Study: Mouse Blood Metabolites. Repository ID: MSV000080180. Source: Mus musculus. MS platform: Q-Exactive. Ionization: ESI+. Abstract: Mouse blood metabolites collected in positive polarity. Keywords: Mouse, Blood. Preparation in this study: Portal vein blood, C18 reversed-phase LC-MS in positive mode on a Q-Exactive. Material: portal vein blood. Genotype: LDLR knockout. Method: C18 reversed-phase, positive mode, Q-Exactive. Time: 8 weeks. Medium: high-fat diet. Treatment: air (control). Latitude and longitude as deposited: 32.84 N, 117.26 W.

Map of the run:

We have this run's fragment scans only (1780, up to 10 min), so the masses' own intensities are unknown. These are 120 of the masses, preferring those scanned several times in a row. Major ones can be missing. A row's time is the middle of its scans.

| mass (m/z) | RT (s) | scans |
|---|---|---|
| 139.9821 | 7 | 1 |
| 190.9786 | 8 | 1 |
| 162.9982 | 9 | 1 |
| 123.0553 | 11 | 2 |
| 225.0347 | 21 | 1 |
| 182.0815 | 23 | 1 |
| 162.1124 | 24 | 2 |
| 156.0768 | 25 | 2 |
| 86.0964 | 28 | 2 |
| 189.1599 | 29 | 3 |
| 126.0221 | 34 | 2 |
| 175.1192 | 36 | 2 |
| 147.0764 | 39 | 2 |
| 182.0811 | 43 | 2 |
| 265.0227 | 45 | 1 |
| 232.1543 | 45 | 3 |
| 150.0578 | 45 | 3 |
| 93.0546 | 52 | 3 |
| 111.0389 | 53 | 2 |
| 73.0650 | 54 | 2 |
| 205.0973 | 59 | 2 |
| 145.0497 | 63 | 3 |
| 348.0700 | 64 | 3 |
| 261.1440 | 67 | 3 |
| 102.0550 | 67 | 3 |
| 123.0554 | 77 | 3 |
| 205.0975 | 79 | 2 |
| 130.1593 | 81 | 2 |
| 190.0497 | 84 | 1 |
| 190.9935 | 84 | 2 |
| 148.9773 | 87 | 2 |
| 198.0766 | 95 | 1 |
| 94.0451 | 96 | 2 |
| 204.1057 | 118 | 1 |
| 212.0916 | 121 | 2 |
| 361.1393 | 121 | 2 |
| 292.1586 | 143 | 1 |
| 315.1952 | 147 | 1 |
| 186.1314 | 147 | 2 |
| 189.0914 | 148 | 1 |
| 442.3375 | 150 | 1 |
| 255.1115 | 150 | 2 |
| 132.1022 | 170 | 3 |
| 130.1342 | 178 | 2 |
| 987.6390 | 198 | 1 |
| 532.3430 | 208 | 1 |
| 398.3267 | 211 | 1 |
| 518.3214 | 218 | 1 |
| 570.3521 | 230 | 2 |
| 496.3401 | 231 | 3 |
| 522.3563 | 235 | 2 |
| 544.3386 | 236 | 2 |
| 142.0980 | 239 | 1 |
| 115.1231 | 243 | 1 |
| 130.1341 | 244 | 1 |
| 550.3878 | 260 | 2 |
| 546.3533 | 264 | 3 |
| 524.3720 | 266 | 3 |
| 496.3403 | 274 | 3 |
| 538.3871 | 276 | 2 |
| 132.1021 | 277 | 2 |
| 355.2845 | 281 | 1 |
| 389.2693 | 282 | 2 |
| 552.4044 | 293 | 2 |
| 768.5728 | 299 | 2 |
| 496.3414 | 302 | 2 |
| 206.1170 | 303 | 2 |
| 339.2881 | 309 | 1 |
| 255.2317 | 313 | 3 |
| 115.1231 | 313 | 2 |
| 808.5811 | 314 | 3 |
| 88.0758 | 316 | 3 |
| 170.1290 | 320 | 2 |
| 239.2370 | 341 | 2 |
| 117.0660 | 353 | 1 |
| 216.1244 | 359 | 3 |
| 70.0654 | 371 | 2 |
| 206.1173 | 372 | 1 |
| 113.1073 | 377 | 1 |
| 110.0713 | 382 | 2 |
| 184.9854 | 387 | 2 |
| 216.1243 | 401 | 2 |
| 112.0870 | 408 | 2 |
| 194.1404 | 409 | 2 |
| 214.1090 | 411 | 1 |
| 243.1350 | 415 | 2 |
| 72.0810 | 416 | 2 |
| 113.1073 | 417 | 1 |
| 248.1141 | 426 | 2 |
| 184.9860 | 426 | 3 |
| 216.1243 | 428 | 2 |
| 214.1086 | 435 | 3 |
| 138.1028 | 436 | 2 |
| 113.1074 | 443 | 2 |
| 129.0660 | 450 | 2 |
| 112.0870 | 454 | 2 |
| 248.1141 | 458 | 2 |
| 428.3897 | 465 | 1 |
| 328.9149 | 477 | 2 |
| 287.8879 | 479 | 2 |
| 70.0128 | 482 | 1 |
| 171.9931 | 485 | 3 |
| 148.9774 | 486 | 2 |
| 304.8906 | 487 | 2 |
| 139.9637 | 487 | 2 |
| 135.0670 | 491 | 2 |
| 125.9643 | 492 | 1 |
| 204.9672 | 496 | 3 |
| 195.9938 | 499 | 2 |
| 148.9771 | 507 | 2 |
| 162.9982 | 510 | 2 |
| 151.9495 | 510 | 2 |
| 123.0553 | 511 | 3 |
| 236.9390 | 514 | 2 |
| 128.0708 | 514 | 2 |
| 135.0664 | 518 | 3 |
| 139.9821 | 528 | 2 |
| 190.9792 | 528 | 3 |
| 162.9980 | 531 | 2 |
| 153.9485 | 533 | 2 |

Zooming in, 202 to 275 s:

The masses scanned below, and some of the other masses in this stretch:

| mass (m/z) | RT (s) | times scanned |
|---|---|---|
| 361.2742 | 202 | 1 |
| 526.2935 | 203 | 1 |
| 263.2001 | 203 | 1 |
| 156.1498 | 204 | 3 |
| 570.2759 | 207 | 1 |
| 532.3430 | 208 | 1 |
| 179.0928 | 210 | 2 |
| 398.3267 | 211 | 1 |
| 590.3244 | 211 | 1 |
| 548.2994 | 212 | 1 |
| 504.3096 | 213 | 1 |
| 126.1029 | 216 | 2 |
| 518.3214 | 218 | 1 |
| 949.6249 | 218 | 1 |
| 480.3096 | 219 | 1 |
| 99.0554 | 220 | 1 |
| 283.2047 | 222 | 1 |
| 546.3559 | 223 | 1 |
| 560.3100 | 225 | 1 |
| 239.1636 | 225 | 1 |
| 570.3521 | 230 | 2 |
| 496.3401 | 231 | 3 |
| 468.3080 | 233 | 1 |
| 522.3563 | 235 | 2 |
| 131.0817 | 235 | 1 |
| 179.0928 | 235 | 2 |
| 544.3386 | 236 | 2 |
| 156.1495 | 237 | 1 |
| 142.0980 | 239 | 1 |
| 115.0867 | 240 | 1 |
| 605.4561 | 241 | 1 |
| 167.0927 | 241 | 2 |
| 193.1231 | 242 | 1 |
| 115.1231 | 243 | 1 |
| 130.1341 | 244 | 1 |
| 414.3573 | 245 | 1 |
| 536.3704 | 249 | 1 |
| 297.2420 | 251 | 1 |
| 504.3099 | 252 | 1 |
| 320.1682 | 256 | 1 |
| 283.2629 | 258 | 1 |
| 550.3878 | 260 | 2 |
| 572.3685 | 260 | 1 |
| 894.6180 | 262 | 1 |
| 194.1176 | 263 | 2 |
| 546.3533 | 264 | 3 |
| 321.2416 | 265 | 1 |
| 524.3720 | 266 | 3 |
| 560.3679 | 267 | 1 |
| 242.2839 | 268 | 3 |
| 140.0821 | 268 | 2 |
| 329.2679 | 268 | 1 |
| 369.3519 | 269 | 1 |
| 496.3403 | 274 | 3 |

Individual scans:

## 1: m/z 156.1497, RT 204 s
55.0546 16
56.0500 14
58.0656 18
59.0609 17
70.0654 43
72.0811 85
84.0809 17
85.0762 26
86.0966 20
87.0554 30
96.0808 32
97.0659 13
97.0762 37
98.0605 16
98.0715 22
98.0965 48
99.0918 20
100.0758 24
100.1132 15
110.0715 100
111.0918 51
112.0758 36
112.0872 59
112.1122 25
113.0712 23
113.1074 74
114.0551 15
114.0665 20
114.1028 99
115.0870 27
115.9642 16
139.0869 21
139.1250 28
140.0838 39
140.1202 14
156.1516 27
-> Best ion formula, uncertain: C8H18N3+. Confidence 0.76.
Assigned peaks: 55.0546: C4H7+ loss of C4H11N3; 56.0500: C3H6N+ loss of C5H12N2; 58.0656: C3H8N+ loss of C5H10N2; 59.0609: C2H7N2+ loss of C6H11N; 70.0654: C4H8N+ loss of C4H10N2; 72.0811: C4H10N+ loss of C4H8N2; 84.0809: C5H10N+ loss of C3H8N2; 85.0762: C4H9N2+ loss of C4H9N; 86.0966: C5H12N+ loss of C3H6N2; 96.0808: C6H10N+ loss of C2H8N2; 97.0762: C5H9N2+ loss of C3H9N; 98.0715: C4H8N3+ loss of C4H10; 98.0965: C6H12N+ loss of C2H6N2; 99.0918: C5H11N2+ loss of C3H7N; 100.1132: C6H14N+ loss of C2H4N2; 111.0918: C6H11N2+ loss of C2H7N; 112.0872: C5H10N3+ loss of C3H8; 112.1122: C7H14N+ loss of CH4N2; 113.1074: C6H13N2+ loss of C2H5N; 114.1028: C5H12N3+ loss of C3H6

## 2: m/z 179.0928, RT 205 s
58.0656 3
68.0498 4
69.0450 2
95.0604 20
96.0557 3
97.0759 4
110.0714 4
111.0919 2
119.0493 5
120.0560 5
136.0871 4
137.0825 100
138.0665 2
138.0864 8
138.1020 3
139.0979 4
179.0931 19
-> Likely formula C8H10N4O ([M+H]+, ion C8H11N4O+). Confidence 0.83.
Assigned peaks: 95.0604: C5H7N2+ loss of C3H4N2O; 110.0714: C5H8N3+ loss of C3H3NO; 120.0560: C6H6N3+ loss of C2H5NO; 137.0825: C6H9N4+ loss of C2H2O; 179.0931: C8H11N4O+ precursor

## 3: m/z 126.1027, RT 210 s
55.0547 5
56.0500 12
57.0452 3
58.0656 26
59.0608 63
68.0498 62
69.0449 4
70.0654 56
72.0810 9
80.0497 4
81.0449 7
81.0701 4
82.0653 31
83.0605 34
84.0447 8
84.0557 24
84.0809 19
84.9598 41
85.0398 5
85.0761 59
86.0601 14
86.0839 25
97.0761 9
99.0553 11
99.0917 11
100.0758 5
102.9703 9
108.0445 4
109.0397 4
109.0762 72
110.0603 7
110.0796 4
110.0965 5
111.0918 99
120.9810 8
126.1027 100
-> The ion is C6H12N3+. Confidence 1.00.
Assigned peaks: 55.0547: C4H7+ loss of C2H5N3; 56.0500: C3H6N+ loss of C3H6N2; 58.0656: C3H8N+ loss of C3H4N2; 59.0608: C2H7N2+ loss of C4H5N; 68.0498: C4H6N+ loss of C2H6N2; 70.0654: C4H8N+ loss of C2H4N2; 72.0810: C4H10N+ loss of C2H2N2; 80.0497: C5H6N+ loss of CH6N2; 81.0449: C4H5N2+ loss of C2H7N; 82.0653: C5H8N+ loss of CH4N2; 83.0605: C4H7N2+ loss of C2H5N; 84.0557: C3H6N3+ loss of C3H6; 84.0809: C5H10N+ loss of CH2N2; 85.0761: C4H9N2+ loss of C2H3N; 97.0761: C5H9N2+ loss of CH3N; 99.0917: C5H11N2+ loss of HCN; 109.0762: C6H9N2+ loss of NH3; 126.1027: C6H12N3+ precursor

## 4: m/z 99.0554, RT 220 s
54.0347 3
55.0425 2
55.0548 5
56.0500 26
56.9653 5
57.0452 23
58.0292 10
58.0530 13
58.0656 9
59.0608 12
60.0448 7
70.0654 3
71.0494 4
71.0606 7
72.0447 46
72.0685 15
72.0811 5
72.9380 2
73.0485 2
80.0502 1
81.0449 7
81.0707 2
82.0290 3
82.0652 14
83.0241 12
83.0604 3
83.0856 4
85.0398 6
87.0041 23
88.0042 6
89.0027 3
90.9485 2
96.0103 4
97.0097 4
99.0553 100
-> Likely formula C4H6N2O ([M+H]+, ion C4H7N2O+). Confidence 0.87.
Assigned peaks: 54.0347: C3H4N+ loss of CH3NO; 56.0500: C3H6N+ loss of HNCO; 57.0452: C2H5N2+ loss of C2H2O; 58.0292: C2H4NO+ loss of C2H3N; 60.0448: C2H6NO+ loss of C2HN; 71.0606: C3H7N2+ loss of CO; 72.0447: C3H6NO+ loss of HCN; 81.0449: C4H5N2+ loss of H2O; 82.0290: C4H4NO+ loss of NH3; 83.0241: C3H3N2O+ loss of CH4; 85.0398: C3H5N2O+ loss of CH2; 99.0553: C4H7N2O+ precursor

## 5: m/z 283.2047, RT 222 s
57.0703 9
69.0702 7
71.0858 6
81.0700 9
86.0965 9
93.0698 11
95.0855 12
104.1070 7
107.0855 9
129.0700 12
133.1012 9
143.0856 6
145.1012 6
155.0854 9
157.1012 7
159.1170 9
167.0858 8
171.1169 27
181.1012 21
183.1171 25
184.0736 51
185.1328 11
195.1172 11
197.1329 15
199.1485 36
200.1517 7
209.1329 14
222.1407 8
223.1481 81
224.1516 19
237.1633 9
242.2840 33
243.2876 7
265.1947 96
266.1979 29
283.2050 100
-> Precursor loses H2O to 265.1947. Small ions: 171.1169 C13H15+, 159.1170 C12H15+, 157.1012 C12H13+, 155.0854 C12H11+, 145.1012 C11H13+, 143.0856 C11H11+, 133.1012 C10H13+, 129.0700 C10H9+, 107.0855 C8H11+, 104.1070 C5H14NO+, 95.0855 C7H11+, 93.0698 C7H9+, 81.0700 C6H9+, 71.0858 C5H11+, 69.0702 C5H9+, 57.0703 C4H9+.

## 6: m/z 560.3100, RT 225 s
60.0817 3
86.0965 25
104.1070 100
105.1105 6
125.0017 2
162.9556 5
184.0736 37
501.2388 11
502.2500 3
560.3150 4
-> Likely the lipid LPC 18:1 (C26H52NO7P, [M+K]+). Confidence 0.86.
Assigned peaks: 86.0965: C5H12N+; 104.1070: C5H14NO+; 162.9556: C2H5KO4P+; 501.2388: C23H43KO7P+ loss of C3H9N; 560.3150: C26H52KNO7P+ precursor

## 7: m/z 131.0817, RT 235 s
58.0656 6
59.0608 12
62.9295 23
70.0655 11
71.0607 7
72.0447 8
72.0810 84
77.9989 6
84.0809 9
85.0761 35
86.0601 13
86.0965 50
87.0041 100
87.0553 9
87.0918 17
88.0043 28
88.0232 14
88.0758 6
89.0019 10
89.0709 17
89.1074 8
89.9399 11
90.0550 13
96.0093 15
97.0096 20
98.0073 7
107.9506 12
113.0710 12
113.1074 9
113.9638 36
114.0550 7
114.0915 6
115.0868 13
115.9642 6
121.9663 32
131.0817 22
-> Likely formula C5H10N2O2 ([M+H]+, ion C5H11N2O2+). Much of the strong signal is not assigned to this ion.

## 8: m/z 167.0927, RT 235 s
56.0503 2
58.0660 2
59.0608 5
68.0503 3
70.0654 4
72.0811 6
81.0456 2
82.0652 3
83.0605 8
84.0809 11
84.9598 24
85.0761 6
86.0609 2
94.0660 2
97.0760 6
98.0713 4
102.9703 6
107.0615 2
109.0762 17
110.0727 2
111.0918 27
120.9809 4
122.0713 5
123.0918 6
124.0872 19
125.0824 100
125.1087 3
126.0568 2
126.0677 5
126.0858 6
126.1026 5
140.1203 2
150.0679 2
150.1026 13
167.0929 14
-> Likely formula C7H10N4O ([M+H]+, ion C7H11N4O+). Confidence 0.71.
Assigned peaks: 59.0608: C2H7N2+ loss of C5H4N2O; 72.0811: C4H10N+ loss of C3HN3O; 83.0605: C4H7N2+ loss of C3H4N2O; 84.0809: C5H10N+ loss of C2HN3O; 85.0761: C4H9N2+ loss of C3H2N2O; 97.0760: C5H9N2+ loss of C2H2N2O; 109.0762: C6H9N2+ loss of CH2N2O; 111.0918: C6H11N2+ loss of CN2O; 122.0713: C6H8N3+ loss of CH3NO; 124.0872: C6H10N3+ loss of HNCO; 125.0824: C5H9N4+ loss of C2H2O; 167.0929: C7H11N4O+ precursor
Candidates for C7H10N4O [M+H]+, with the chance of each: 0.07 CC(=O)Nc1nnc(C)c(C)n1 (in silico); 0.04 CC(=O)Nc1nc(C)nc(C)n1 (in silico); 0.89 none of these

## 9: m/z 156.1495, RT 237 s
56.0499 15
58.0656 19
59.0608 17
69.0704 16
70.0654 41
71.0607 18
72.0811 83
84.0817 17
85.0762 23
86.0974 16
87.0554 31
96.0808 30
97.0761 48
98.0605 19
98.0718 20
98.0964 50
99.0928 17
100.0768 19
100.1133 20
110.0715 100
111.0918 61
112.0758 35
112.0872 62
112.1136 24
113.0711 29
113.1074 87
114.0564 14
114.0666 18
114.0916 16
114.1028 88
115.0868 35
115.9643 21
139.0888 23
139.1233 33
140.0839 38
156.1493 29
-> Best ion formula, uncertain: C8H18N3+. Confidence 0.76.
Assigned peaks: 56.0499: C3H6N+ loss of C5H12N2; 58.0656: C3H8N+ loss of C5H10N2; 59.0608: C2H7N2+ loss of C6H11N; 69.0704: C5H9+ loss of C3H9N3; 70.0654: C4H8N+ loss of C4H10N2; 71.0607: C3H7N2+ loss of C5H11N; 72.0811: C4H10N+ loss of C4H8N2; 84.0817: C5H10N+ loss of C3H8N2; 85.0762: C4H9N2+ loss of C4H9N; 86.0974: C5H12N+ loss of C3H6N2; 96.0808: C6H10N+ loss of C2H8N2; 97.0761: C5H9N2+ loss of C3H9N; 98.0718: C4H8N3+ loss of C4H10; 98.0964: C6H12N+ loss of C2H6N2; 99.0928: C5H11N2+ loss of C3H7N; 100.1133: C6H14N+ loss of C2H4N2; 111.0918: C6H11N2+ loss of C2H7N; 112.0872: C5H10N3+ loss of C3H8; 113.1074: C6H13N2+ loss of C2H5N; 114.1028: C5H12N3+ loss of C3H6; 139.1233: C8H15N2+ loss of NH3; 156.1493: C8H18N3+ precursor

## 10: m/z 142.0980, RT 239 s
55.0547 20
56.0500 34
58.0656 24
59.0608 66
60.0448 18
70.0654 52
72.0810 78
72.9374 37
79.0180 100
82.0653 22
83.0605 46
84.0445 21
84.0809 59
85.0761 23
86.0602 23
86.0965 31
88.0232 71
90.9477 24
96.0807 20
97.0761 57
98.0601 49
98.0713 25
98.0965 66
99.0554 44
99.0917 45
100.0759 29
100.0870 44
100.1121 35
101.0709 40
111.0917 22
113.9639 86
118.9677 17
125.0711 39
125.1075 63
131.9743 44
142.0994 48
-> Best ion formula, uncertain: C6H12N3O+. Confidence 0.78.
Assigned peaks: 55.0547: C4H7+ loss of C2H5N3O; 56.0500: C3H6N+ loss of C3H6N2O; 58.0656: C3H8N+ loss of C3H4N2O; 59.0608: C2H7N2+ loss of C4H5NO; 60.0448: C2H6NO+ loss of C4H6N2; 70.0654: C4H8N+ loss of C2H4N2O; 72.0810: C4H10N+ loss of C2H2N2O; 82.0653: C5H8N+ loss of CH4N2O; 83.0605: C4H7N2+ loss of C2H5NO; 84.0445: C4H6NO+ loss of C2H6N2; 84.0809: C5H10N+ loss of CH2N2O; 85.0761: C4H9N2+ loss of C2H3NO; 86.0602: C4H8NO+ loss of C2H4N2; 86.0965: C5H12N+ loss of CN2O; 97.0761: C5H9N2+ loss of CH3NO; 98.0601: C5H8NO+ loss of CH4N2; 98.0713: C4H8N3+ loss of C2H4O; 99.0554: C4H7N2O+ loss of C2H5N; 99.0917: C5H11N2+ loss of HNCO; 100.0759: C5H10NO+ loss of CH2N2; 100.0870: C4H10N3+ loss of C2H2O; 101.0709: C4H9N2O+ loss of C2H3N; 125.0711: C6H9N2O+ loss of NH3

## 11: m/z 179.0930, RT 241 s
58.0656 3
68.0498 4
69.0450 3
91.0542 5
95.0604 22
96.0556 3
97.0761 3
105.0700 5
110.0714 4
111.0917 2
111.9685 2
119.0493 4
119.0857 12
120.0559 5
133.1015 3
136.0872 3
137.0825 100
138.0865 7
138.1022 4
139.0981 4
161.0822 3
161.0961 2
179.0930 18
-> Likely formula C8H10N4O ([M+H]+, ion C8H11N4O+). Confidence 0.81.
Assigned peaks: 68.0498: C4H6N+ loss of C4H5N3O; 95.0604: C5H7N2+ loss of C3H4N2O; 120.0559: C6H6N3+ loss of C2H5NO; 137.0825: C6H9N4+ loss of C2H2O; 179.0930: C8H11N4O+ precursor

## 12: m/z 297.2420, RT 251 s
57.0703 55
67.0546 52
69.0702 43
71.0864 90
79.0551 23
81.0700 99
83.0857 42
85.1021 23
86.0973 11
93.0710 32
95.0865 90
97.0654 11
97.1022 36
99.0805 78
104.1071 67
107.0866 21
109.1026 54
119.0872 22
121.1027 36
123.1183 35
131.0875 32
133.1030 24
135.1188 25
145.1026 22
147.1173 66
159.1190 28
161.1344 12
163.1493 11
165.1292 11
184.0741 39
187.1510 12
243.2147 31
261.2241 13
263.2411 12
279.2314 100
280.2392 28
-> Precursor loses H2O to 279.2314. Small ions: 163.1493 C12H19+, 107.0866 C8H11+, 104.1071 C5H14NO+, 97.1022 C7H13+, 97.0654 C6H9O+, 95.0865 C7H11+, 93.0710 C7H9+, 86.0973 C5H12N+, 85.1021 C6H13+, 83.0857 C6H11+, 81.0700 C6H9+, 79.0551 C6H7+, 71.0864 C5H11+, 69.0702 C5H9+, 67.0546 C5H7+, 57.0703 C4H9+. Commonly read as 104.1071 (choline), though other structures fit.

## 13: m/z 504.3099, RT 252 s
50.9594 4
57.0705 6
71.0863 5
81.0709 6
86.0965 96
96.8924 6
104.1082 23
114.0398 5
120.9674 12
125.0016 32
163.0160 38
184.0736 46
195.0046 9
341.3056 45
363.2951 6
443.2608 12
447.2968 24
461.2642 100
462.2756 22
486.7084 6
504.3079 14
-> The ion is C23H48NNaO7P+. Confidence 0.99. Class: Glycerophospholipids.
Assigned peaks: 57.0705: C4H9+; 71.0863: C5H11+; 81.0709: C6H9+; 86.0965: C5H12N+; 104.1082: C5H14NO+; 341.3056: C21H41O3+ loss of C2H7NNaO4P; 461.2642: C21H43NaO7P+ loss of C2H5N; 504.3079: C23H48NNaO7P+ precursor

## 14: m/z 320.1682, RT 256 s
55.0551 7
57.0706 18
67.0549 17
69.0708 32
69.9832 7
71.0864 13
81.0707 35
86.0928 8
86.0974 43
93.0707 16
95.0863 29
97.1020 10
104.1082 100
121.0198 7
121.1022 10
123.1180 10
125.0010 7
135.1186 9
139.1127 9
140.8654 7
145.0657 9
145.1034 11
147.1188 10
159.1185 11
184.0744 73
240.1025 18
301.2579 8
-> Small ions: 139.1127 C9H15O+, 123.1180 C9H15+, 121.1022 C9H13+, 104.1082 C5H14NO+, 97.1020 C7H13+, 95.0863 C7H11+, 93.0707 C7H9+, 86.0974 C5H12N+, 81.0707 C6H9+, 71.0864 C5H11+, 69.0708 C5H9+, 67.0549 C5H7+, 57.0706 C4H9+, 55.0551 C4H7+. Commonly read as 104.1082 (choline), though other structures fit.

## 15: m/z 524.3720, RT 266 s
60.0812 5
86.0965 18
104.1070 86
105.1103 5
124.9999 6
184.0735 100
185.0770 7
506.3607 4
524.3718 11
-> [M+H]+ of LPC 18:0, C26H54NO7P (rule-based lipid annotation).
Assigned peaks: 60.0812: C3H10N+; 86.0965: C5H12N+; 104.1070: C5H14NO+; 124.9999: C2H6O4P+; 184.0735: C5H15NO4P+; 524.3718: C26H55NO7P+ precursor

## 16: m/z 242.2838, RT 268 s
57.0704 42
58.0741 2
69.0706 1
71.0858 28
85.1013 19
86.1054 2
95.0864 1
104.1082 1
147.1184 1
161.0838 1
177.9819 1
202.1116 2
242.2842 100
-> The ion is C16H36N+. Confidence 1.00. Class: Organonitrogen compounds.
Assigned peaks: 57.0704: C4H9+ loss of C12H27N; 71.0858: C5H11+ loss of C11H25N; 85.1013: C6H13+ loss of C10H23N; 242.2842: C16H36N+ precursor

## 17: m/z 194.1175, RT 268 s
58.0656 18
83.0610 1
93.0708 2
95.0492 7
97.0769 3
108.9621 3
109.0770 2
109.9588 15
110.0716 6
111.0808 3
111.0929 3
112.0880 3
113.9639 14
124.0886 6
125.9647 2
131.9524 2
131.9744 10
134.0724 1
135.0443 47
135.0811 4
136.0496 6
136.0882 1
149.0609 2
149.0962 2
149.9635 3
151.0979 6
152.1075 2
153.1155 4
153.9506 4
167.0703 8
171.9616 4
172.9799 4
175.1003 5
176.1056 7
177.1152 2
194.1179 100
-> The ion is C11H16NO2+. Confidence 0.92.
Assigned peaks: 58.0656: C3H8N+ loss of C8H8O2; 95.0492: C6H7O+ loss of C5H9NO; 111.0808: C7H11O+ loss of C4H5NO; 135.0443: C8H7O2+ loss of C3H9N; 135.0811: C9H11O+ loss of C2H5NO; 149.0962: C10H13O+ loss of CH3NO; 194.1179: C11H16NO2+ precursor
Candidates for C11H16NO2 [M]+, with the chance of each: 0.22 (4-carboxyphenyl)methyl-trimethylazanium, C[N+](C)(C)Cc1ccc(C(=O)O)cc1; 0.06 (3-carboxyphenyl)methyl-trimethylazanium, C[N+](C)(C)Cc1cccc(C(=O)O)c1; 0.72 none of these

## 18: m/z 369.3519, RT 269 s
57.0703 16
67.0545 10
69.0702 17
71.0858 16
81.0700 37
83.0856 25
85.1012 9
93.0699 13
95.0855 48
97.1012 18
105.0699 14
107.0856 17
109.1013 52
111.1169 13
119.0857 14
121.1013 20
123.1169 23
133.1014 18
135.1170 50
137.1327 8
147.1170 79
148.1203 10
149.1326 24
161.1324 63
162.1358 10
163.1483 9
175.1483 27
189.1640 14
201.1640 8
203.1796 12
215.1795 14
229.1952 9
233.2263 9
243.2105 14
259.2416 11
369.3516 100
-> The ion is C27H45+. Confidence 1.00. Class: Steroids and steroid derivatives.
Assigned peaks: 57.0703: C4H9+; 67.0545: C5H7+; 69.0702: C5H9+; 71.0858: C5H11+; 81.0700: C6H9+; 83.0856: C6H11+; 85.1012: C6H13+; 93.0699: C7H9+; 95.0855: C7H11+; 97.1012: C7H13+; 105.0699: C8H9+; 107.0856: C8H11+; 109.1013: C8H13+; 111.1169: C8H15+; 119.0857: C9H11+; 121.1013: C9H13+; 123.1169: C9H15+; 133.1014: C10H13+; 135.1170: C10H15+; 137.1327: C10H17+; 147.1170: C11H15+; 149.1326: C11H17+; 161.1324: C12H17+; 163.1483: C12H19+; 175.1483: C13H19+ loss of C14H26; 189.1640: C14H21+ loss of C13H24; 201.1640: C15H21+ loss of C12H24; 203.1796: C15H23+ loss of C12H22; 215.1795: C16H23+ loss of C11H22; 229.1952: C17H25+ loss of C10H20; 233.2263: C17H29+ loss of C10H16; 243.2105: C18H27+ loss of C9H18; 259.2416: C19H31+ loss of C8H14; 369.3516: C27H45+ precursor

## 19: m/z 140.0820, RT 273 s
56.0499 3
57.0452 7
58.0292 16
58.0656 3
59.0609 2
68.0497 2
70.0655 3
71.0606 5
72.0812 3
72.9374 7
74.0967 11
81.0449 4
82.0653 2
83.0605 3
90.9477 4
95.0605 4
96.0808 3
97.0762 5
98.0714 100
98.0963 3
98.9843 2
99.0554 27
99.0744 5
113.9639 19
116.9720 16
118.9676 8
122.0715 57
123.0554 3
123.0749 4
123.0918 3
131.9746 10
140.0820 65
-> Likely formula C6H9N3O ([M+H]+, ion C6H10N3O+). Confidence 0.84.
Assigned peaks: 57.0452: C2H5N2+ loss of C4H5NO; 58.0292: C2H4NO+ loss of C4H6N2; 71.0606: C3H7N2+ loss of C3H3NO; 97.0762: C5H9N2+ loss of HNCO; 98.0714: C4H8N3+ loss of C2H2O; 99.0554: C4H7N2O+ loss of C2H3N; 122.0715: C6H8N3+ loss of H2O; 140.0820: C6H10N3O+ precursor

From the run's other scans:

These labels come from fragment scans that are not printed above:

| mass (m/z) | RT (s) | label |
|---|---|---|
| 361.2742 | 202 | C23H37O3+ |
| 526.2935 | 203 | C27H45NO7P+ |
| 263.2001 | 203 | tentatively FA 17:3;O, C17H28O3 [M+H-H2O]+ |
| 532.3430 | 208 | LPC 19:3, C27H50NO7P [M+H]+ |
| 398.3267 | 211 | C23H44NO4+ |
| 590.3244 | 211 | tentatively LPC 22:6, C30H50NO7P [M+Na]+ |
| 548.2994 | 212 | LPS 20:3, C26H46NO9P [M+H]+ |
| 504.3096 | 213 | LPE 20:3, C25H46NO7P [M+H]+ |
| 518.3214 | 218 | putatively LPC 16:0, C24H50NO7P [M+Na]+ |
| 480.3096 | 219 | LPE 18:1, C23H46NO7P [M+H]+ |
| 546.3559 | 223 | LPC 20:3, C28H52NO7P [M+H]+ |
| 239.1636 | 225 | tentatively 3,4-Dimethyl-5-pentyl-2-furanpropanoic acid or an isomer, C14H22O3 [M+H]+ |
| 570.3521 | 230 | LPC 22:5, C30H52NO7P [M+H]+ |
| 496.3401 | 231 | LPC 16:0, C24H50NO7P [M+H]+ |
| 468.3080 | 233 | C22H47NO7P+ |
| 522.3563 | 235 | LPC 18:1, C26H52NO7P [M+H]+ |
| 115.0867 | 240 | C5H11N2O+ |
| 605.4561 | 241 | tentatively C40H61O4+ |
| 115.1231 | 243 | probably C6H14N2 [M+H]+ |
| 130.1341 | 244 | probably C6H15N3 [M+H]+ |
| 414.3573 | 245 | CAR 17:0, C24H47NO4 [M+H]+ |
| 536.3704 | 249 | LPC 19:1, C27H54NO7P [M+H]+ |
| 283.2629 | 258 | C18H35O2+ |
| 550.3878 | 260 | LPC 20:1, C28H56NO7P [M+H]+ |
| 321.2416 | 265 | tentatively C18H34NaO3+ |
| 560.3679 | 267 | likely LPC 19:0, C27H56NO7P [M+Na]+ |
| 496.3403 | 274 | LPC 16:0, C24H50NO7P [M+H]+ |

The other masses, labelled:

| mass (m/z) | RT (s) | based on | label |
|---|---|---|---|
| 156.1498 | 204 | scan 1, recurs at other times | tentatively C8H18N3+ (perhaps background, or a peak's tail) |
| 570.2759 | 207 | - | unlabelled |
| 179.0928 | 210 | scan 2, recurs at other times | probably C8H10N4O [M+H]+ (perhaps background, or a peak's tail) |
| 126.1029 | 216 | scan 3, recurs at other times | C6H12N3+ (perhaps background, or a peak's tail) |
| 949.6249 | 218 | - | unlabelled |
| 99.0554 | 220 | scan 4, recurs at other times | probably C4H6N2O [M+H]+ (perhaps background, or a peak's tail) |
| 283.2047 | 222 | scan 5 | unlabelled |
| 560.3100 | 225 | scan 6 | likely LPC 18:1, C26H52NO7P [M+K]+ |
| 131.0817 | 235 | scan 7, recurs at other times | probably C5H10N2O2 [M+H]+ (the spectrum may be mixed) (perhaps background, or a peak's tail) |
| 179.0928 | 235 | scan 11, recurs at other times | probably C8H10N4O [M+H]+ (perhaps background, or a peak's tail) |
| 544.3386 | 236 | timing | probably [M+Na]+ of the molecule that gives 522.3563 (LPC 18:1) |
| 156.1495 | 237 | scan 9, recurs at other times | tentatively C8H18N3+ (perhaps background, or a peak's tail) |
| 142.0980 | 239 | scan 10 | tentatively C6H12N3O+ |
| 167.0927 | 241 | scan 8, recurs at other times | probably C7H10N4O [M+H]+ (perhaps background, or a peak's tail) |
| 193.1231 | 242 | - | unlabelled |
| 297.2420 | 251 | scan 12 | unlabelled |
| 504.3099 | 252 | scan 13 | C23H48NNaO7P+ |
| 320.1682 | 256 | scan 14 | unlabelled |
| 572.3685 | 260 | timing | probably [M+Na]+ of the molecule that gives 550.3878 (LPC 20:1) |
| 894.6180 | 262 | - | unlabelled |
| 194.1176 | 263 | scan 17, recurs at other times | C11H16NO2+ (perhaps background, or a peak's tail) |
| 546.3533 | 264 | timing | probably [M+Na]+ of the molecule that gives 524.3720 (LPC 18:0) |
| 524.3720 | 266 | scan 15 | LPC 18:0, C26H54NO7P [M+H]+ |
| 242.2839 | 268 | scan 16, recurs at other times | C16H36N+ (perhaps background, or a peak's tail) |
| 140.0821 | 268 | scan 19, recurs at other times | probably C6H9N3O [M+H]+ (perhaps background, or a peak's tail) |
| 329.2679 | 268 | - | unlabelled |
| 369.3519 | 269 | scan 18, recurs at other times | C27H45+ (perhaps background, or a peak's tail) |

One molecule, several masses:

- At 235 s, 2 masses probably come from one molecule, LPC 18:1 (C26H52NO7P): 522.3563 [M+H]+ and 544.3386 [M+Na]+.
- At 260 s, 2 masses probably come from one molecule, LPC 20:1 (C28H56NO7P): 550.3878 [M+H]+ and 572.3685 [M+Na]+.
- At 266 s, 2 masses probably come from one molecule, LPC 18:0 (C26H54NO7P): 524.3720 [M+H]+ and 546.3533 [M+Na]+.